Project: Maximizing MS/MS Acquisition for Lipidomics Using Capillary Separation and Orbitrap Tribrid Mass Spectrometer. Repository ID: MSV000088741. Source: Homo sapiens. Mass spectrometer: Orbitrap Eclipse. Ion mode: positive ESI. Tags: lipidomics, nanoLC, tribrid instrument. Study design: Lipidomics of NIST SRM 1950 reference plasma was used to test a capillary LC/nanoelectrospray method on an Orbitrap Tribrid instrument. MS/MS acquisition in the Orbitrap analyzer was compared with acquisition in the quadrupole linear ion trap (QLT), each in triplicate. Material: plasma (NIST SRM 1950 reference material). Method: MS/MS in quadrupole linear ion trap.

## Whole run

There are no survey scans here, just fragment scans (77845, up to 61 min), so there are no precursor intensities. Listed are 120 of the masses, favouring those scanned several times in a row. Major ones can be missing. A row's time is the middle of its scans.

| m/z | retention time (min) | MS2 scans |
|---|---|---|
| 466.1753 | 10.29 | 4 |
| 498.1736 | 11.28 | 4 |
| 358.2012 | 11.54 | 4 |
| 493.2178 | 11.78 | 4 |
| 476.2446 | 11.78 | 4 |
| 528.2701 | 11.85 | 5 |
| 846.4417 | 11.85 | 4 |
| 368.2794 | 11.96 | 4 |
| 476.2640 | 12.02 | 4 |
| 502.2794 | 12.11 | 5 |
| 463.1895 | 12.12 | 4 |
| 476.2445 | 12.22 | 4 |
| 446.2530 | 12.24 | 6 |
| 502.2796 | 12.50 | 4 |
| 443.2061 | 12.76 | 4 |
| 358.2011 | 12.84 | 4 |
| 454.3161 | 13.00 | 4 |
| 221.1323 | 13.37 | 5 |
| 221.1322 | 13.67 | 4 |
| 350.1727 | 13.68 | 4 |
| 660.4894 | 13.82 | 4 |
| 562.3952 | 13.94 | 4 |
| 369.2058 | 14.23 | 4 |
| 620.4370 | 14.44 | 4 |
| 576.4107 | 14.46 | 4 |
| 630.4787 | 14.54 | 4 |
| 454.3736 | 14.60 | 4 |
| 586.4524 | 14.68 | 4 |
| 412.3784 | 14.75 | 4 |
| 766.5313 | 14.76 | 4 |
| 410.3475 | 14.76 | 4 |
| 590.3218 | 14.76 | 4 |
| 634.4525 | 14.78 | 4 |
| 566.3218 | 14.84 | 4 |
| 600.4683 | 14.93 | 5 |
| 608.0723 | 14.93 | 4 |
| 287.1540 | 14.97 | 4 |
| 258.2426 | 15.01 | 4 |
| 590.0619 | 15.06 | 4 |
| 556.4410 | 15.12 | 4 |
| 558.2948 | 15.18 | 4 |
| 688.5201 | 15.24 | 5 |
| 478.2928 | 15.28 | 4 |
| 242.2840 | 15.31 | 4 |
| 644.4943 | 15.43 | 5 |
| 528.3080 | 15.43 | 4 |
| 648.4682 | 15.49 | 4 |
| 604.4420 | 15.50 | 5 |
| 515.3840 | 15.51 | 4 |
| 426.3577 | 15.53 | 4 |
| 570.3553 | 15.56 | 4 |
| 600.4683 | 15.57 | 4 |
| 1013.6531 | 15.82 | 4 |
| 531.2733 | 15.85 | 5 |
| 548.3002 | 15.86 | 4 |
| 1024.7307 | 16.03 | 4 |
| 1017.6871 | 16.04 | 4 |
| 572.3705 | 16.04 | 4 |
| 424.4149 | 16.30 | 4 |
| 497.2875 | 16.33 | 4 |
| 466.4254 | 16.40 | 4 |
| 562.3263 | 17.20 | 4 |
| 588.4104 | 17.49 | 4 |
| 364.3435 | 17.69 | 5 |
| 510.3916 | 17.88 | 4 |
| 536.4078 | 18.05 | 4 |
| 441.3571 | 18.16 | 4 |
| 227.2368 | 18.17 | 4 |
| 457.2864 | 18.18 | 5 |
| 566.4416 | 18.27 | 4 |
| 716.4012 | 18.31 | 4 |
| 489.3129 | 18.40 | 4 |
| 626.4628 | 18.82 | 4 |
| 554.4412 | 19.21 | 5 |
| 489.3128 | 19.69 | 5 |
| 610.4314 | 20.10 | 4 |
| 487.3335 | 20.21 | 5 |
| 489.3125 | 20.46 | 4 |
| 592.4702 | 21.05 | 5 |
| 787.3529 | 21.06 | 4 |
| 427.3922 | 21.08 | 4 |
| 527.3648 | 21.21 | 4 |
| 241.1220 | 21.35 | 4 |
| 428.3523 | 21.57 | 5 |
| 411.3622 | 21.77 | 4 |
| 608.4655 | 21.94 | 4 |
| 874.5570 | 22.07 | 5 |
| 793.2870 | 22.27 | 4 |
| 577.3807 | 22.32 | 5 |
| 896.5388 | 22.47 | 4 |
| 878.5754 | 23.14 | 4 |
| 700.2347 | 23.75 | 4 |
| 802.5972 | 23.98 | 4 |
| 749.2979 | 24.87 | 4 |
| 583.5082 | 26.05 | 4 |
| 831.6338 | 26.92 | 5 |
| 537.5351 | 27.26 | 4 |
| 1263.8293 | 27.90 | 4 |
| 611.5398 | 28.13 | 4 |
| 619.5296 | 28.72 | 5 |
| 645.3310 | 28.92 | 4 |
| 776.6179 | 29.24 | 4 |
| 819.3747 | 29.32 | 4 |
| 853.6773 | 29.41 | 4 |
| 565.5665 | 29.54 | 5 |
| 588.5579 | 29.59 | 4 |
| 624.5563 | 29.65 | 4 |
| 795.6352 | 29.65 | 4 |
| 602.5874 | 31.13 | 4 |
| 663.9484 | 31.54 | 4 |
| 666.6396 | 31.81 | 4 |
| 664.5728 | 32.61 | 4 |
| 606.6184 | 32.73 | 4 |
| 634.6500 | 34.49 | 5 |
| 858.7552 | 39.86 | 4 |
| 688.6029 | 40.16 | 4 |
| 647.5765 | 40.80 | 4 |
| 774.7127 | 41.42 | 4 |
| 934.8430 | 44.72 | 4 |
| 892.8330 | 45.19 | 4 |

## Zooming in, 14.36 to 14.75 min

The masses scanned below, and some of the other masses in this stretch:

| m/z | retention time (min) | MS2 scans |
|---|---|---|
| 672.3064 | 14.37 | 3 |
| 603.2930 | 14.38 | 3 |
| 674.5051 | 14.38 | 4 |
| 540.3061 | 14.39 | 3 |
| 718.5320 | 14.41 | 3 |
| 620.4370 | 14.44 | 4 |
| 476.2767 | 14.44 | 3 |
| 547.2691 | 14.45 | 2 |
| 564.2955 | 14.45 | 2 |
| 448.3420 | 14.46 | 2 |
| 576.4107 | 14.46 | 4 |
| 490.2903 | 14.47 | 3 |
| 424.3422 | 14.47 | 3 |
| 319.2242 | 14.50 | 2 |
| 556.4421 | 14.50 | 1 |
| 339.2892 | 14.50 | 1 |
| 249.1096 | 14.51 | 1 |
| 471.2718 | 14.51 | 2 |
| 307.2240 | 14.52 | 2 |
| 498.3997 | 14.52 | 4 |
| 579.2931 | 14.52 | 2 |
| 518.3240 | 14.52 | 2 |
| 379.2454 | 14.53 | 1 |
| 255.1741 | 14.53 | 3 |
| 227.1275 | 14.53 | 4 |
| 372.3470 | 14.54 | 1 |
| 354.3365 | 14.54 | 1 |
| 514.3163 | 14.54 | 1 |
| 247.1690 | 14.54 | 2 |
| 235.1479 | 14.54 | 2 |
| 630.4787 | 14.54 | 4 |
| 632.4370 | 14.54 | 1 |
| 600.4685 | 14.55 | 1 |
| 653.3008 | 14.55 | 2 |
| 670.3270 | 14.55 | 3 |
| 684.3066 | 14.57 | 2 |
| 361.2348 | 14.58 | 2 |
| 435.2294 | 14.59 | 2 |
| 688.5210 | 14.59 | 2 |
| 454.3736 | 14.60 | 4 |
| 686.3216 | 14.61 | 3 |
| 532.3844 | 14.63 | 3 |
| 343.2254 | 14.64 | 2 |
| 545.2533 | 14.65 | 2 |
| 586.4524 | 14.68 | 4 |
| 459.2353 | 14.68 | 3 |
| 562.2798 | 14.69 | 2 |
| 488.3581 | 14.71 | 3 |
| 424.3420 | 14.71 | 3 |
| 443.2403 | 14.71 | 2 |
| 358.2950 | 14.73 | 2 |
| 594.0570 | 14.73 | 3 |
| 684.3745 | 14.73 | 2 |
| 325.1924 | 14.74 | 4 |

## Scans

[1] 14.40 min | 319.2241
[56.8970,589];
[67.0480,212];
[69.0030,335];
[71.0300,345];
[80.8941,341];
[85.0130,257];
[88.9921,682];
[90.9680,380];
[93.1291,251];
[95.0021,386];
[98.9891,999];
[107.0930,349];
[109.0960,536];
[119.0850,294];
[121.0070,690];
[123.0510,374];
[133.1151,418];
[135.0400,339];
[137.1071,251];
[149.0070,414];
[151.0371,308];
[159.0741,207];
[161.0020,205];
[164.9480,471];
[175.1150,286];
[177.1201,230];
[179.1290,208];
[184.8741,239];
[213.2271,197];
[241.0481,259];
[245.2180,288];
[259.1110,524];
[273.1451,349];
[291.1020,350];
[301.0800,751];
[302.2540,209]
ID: No formula scored well. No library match.

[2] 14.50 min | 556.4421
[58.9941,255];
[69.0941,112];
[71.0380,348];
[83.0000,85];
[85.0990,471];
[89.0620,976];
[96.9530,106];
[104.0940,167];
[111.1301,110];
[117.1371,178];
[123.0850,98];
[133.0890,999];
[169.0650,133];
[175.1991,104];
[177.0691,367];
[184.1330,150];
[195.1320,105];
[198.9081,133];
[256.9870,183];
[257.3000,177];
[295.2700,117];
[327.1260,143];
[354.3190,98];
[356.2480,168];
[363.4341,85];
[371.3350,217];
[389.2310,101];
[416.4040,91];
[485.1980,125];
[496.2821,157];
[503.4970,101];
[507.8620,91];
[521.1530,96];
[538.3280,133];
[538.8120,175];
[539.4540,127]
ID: Ion formula probably C28H62NO9+.

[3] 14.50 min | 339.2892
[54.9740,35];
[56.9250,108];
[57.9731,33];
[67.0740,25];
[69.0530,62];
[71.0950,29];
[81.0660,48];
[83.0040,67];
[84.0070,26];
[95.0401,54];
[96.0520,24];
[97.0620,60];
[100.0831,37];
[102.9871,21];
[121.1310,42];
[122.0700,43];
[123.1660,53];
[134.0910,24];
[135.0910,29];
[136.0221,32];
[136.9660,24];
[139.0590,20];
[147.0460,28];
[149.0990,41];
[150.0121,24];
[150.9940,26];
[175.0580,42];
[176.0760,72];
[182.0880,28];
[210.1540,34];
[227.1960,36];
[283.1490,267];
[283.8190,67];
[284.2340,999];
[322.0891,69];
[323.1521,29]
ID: Ion formula probably C21H39O3+. Estimated probability 0.66.

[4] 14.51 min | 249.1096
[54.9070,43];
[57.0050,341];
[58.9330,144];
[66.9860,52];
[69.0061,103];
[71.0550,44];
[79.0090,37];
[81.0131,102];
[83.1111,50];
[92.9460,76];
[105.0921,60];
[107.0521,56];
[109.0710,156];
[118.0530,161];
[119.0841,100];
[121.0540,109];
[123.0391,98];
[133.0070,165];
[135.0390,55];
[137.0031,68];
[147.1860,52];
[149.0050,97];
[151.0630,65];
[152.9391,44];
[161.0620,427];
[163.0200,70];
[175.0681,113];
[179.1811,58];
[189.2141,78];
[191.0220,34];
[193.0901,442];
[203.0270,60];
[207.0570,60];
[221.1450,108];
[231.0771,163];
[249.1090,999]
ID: Ion formula C12H18NaO4+; adduct and structure open. This ion alone may not settle the call. Some main peaks are unassigned, so the spectrum may be mixed.

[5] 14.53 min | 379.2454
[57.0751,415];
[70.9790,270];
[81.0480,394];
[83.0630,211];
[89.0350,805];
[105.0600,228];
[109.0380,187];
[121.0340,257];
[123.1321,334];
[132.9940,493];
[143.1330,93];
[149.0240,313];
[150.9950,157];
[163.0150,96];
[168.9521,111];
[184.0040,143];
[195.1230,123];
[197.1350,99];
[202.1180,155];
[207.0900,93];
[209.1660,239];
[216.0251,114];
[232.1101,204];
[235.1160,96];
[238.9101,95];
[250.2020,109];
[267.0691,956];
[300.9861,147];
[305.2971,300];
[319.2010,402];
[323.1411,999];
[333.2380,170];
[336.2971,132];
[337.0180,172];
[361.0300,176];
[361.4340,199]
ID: Neutral losses: CH2O2 to 333.2380, C5H7NO3 to 250.2020. No formula scored well. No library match.

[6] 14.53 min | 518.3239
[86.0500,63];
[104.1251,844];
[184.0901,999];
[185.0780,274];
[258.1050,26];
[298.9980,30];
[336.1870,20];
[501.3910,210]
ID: Ion formula C26H49NO7P+; adduct and structure open. This scan alone may not settle the call.

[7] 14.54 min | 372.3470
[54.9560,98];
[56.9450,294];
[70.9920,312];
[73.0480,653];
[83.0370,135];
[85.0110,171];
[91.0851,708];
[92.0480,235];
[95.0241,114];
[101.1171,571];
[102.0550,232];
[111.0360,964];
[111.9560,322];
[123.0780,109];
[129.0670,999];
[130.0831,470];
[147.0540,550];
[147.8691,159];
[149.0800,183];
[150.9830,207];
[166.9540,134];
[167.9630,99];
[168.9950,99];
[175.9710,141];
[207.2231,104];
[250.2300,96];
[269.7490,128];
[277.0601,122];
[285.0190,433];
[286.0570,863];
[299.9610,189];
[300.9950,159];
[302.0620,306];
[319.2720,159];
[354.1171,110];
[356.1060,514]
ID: Ion formula probably C22H46NO3+. Some main peaks are unassigned, so the spectrum may be mixed.

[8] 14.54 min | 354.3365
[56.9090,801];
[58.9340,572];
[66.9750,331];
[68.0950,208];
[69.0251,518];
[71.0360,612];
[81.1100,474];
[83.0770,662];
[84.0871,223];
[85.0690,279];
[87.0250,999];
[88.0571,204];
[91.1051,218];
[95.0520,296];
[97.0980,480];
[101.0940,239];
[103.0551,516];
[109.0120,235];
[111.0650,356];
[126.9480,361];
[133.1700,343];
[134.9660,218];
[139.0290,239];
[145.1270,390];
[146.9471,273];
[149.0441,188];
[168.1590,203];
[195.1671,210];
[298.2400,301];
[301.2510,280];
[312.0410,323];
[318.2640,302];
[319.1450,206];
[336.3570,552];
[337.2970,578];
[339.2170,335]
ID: Ion formula probably C22H44NO2+.

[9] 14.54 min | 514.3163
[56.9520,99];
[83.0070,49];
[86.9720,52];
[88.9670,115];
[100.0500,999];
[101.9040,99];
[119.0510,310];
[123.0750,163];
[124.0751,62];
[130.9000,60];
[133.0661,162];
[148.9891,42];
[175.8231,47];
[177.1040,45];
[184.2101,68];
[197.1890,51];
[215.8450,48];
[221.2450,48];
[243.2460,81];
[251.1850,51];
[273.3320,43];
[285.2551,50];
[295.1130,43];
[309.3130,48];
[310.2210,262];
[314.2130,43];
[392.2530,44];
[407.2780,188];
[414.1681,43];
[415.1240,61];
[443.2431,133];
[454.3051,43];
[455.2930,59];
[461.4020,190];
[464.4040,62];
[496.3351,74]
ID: No formula scored well. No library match.

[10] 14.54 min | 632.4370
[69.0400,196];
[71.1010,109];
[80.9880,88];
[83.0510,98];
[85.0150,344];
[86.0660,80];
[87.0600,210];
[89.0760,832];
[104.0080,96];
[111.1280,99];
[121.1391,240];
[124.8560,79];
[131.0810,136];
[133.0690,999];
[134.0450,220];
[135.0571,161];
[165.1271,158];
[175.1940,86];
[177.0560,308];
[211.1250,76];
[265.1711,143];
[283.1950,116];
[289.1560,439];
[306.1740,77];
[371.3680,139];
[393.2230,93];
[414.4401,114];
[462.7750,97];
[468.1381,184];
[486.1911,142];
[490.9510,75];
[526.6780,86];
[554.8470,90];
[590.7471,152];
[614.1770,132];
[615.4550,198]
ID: No formula scored well. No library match.

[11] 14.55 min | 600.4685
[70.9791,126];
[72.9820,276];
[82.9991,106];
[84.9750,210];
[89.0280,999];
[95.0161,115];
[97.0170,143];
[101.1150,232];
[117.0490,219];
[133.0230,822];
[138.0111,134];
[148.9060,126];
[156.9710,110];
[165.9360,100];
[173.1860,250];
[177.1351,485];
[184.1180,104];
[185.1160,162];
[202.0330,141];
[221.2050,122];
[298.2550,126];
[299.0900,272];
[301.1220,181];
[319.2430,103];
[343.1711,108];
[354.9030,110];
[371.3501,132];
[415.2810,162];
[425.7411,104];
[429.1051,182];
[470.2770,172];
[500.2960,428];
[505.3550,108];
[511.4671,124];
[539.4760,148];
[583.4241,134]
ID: Ion formula probably C30H66NO10+. Some main peaks are unassigned, so the spectrum may be mixed.

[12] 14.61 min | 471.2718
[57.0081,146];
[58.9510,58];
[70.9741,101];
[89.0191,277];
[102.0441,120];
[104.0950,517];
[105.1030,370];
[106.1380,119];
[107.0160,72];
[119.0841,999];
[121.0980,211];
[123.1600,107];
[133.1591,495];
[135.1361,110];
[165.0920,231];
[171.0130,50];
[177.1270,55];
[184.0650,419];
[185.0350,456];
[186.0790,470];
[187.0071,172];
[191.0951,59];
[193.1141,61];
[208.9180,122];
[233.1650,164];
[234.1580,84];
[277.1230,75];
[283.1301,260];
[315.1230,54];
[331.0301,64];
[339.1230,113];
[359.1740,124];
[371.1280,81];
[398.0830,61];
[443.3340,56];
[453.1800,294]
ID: Ion formula probably C26H40NaO6+.

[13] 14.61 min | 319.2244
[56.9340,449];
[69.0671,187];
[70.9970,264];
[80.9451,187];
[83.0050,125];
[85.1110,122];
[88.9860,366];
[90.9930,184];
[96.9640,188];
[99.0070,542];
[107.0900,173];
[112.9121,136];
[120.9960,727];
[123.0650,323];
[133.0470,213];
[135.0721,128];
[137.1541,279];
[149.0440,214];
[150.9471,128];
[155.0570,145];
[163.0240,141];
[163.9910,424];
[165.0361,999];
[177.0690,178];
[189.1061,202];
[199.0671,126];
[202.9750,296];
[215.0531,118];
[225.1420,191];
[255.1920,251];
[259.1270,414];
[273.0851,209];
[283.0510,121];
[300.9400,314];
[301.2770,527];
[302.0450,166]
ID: No formula scored well. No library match.

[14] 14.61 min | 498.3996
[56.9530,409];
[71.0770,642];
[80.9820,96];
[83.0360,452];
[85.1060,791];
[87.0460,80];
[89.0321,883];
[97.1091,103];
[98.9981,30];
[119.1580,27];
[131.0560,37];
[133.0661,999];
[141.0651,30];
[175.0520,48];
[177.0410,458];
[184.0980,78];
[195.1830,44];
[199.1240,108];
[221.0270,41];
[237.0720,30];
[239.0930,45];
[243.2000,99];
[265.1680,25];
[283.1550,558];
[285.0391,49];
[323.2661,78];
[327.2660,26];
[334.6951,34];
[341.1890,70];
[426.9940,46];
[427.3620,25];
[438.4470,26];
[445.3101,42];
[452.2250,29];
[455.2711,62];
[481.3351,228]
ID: Ion formula C25H56NO8+; adduct and structure open. This scan alone may not settle the call. Some main peaks are unassigned, so the spectrum may be mixed.

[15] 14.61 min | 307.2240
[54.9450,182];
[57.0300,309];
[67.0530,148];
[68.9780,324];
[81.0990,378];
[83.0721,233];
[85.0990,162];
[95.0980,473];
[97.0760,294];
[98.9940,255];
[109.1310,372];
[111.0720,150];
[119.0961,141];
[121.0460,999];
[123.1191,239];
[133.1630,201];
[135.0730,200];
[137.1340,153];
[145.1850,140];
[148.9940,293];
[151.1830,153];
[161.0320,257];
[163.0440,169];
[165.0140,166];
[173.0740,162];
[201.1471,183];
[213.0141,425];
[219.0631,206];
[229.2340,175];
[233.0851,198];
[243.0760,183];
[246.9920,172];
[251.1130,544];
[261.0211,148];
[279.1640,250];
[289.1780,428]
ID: No formula scored well. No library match.

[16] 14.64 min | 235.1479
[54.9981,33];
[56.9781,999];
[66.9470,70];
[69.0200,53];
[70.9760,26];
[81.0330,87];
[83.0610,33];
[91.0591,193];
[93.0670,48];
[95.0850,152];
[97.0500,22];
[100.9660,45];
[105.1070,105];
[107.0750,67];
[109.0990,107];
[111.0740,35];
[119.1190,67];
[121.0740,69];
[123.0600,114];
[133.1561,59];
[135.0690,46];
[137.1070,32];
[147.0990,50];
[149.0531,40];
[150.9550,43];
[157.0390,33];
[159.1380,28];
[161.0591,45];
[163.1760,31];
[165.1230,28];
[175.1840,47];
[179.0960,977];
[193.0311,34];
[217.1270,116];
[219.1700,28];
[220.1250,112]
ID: No formula scored well. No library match.

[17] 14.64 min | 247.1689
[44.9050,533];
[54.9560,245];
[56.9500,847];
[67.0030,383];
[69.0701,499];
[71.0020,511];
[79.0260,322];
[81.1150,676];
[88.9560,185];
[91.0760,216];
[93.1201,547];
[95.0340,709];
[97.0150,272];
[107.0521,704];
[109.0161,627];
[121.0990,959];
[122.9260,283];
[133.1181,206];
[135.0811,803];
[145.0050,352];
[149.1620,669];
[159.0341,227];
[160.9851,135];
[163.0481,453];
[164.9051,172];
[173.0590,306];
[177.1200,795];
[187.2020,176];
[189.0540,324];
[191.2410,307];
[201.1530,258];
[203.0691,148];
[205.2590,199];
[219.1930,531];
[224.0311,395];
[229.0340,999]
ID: No formula scored well. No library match.

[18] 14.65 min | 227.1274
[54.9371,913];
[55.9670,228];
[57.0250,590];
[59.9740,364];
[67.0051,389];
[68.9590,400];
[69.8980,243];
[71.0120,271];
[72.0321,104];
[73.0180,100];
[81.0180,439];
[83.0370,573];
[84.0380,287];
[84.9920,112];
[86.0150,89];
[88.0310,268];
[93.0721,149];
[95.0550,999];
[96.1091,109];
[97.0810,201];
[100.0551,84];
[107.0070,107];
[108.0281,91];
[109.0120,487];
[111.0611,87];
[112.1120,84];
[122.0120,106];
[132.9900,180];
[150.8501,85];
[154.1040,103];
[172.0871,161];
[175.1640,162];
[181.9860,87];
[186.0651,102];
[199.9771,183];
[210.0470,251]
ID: Ion formula probably C12H19O4+. This scan alone may not settle the call. Some main peaks are unassigned, so the spectrum may be mixed.

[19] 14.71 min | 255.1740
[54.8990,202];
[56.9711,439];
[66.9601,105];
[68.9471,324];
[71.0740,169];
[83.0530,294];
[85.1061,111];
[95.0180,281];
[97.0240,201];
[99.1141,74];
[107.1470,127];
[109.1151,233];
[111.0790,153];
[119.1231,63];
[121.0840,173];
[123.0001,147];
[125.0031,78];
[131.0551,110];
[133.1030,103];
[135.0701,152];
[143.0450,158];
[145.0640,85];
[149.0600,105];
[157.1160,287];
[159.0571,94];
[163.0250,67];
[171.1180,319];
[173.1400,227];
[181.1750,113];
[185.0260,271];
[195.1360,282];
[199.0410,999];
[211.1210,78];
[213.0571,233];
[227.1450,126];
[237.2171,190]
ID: Neutral losses: C6H10O4 to 109.1151. No formula scored well. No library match.

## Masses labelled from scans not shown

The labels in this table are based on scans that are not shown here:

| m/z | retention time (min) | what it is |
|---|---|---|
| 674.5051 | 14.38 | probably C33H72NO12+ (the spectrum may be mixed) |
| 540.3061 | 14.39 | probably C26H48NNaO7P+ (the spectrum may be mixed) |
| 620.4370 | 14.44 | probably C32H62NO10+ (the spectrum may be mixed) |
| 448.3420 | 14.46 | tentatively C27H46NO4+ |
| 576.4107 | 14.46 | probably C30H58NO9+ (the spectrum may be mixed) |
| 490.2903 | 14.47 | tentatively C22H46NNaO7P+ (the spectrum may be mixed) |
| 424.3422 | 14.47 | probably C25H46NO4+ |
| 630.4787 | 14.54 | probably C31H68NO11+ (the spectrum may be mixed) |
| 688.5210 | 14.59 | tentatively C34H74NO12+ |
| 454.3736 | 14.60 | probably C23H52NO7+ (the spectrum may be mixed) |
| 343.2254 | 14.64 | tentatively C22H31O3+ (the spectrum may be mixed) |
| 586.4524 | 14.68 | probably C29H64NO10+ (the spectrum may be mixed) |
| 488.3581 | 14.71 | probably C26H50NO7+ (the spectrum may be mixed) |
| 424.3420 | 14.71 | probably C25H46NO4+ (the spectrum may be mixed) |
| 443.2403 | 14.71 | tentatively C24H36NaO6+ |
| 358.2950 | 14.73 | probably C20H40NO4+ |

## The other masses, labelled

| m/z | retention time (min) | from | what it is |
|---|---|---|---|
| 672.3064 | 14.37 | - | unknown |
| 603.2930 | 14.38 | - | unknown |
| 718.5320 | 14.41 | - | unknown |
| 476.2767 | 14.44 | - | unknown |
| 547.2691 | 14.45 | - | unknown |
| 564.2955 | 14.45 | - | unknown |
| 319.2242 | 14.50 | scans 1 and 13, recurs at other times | unknown (perhaps background, or a peak's tail) |
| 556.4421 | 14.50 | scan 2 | tentatively C28H62NO9+ |
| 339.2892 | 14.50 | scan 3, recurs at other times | tentatively C21H39O3+ (perhaps background, or a peak's tail) |
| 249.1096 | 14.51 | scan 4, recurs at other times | probably C12H18NaO4+ (the spectrum may be mixed) (perhaps background, or a peak's tail) |
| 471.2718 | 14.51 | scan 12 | tentatively C26H40NaO6+ |
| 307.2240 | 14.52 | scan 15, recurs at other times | unknown (perhaps background, or a peak's tail) |
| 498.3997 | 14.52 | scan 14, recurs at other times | probably C25H56NO8+ (the spectrum may be mixed) (perhaps background, or a peak's tail) |
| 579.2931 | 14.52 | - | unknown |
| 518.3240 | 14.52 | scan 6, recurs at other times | probably C26H49NO7P+ (perhaps background, or a peak's tail) |
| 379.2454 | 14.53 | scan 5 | unknown |
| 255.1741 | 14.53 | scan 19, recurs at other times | unknown (perhaps background, or a peak's tail) |
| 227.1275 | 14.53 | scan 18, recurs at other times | tentatively C12H19O4+ (the spectrum may be mixed) (perhaps background, or a peak's tail) |
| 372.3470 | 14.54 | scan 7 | tentatively C22H46NO3+ (the spectrum may be mixed) |
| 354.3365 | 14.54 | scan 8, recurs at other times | tentatively C22H44NO2+ (perhaps background, or a peak's tail) |
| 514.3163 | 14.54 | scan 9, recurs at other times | unknown (perhaps background, or a peak's tail) |
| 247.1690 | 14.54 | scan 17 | unknown |
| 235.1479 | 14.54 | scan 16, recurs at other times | unknown (perhaps background, or a peak's tail) |
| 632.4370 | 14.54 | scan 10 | unknown |
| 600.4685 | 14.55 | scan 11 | tentatively C30H66NO10+ (the spectrum may be mixed) |
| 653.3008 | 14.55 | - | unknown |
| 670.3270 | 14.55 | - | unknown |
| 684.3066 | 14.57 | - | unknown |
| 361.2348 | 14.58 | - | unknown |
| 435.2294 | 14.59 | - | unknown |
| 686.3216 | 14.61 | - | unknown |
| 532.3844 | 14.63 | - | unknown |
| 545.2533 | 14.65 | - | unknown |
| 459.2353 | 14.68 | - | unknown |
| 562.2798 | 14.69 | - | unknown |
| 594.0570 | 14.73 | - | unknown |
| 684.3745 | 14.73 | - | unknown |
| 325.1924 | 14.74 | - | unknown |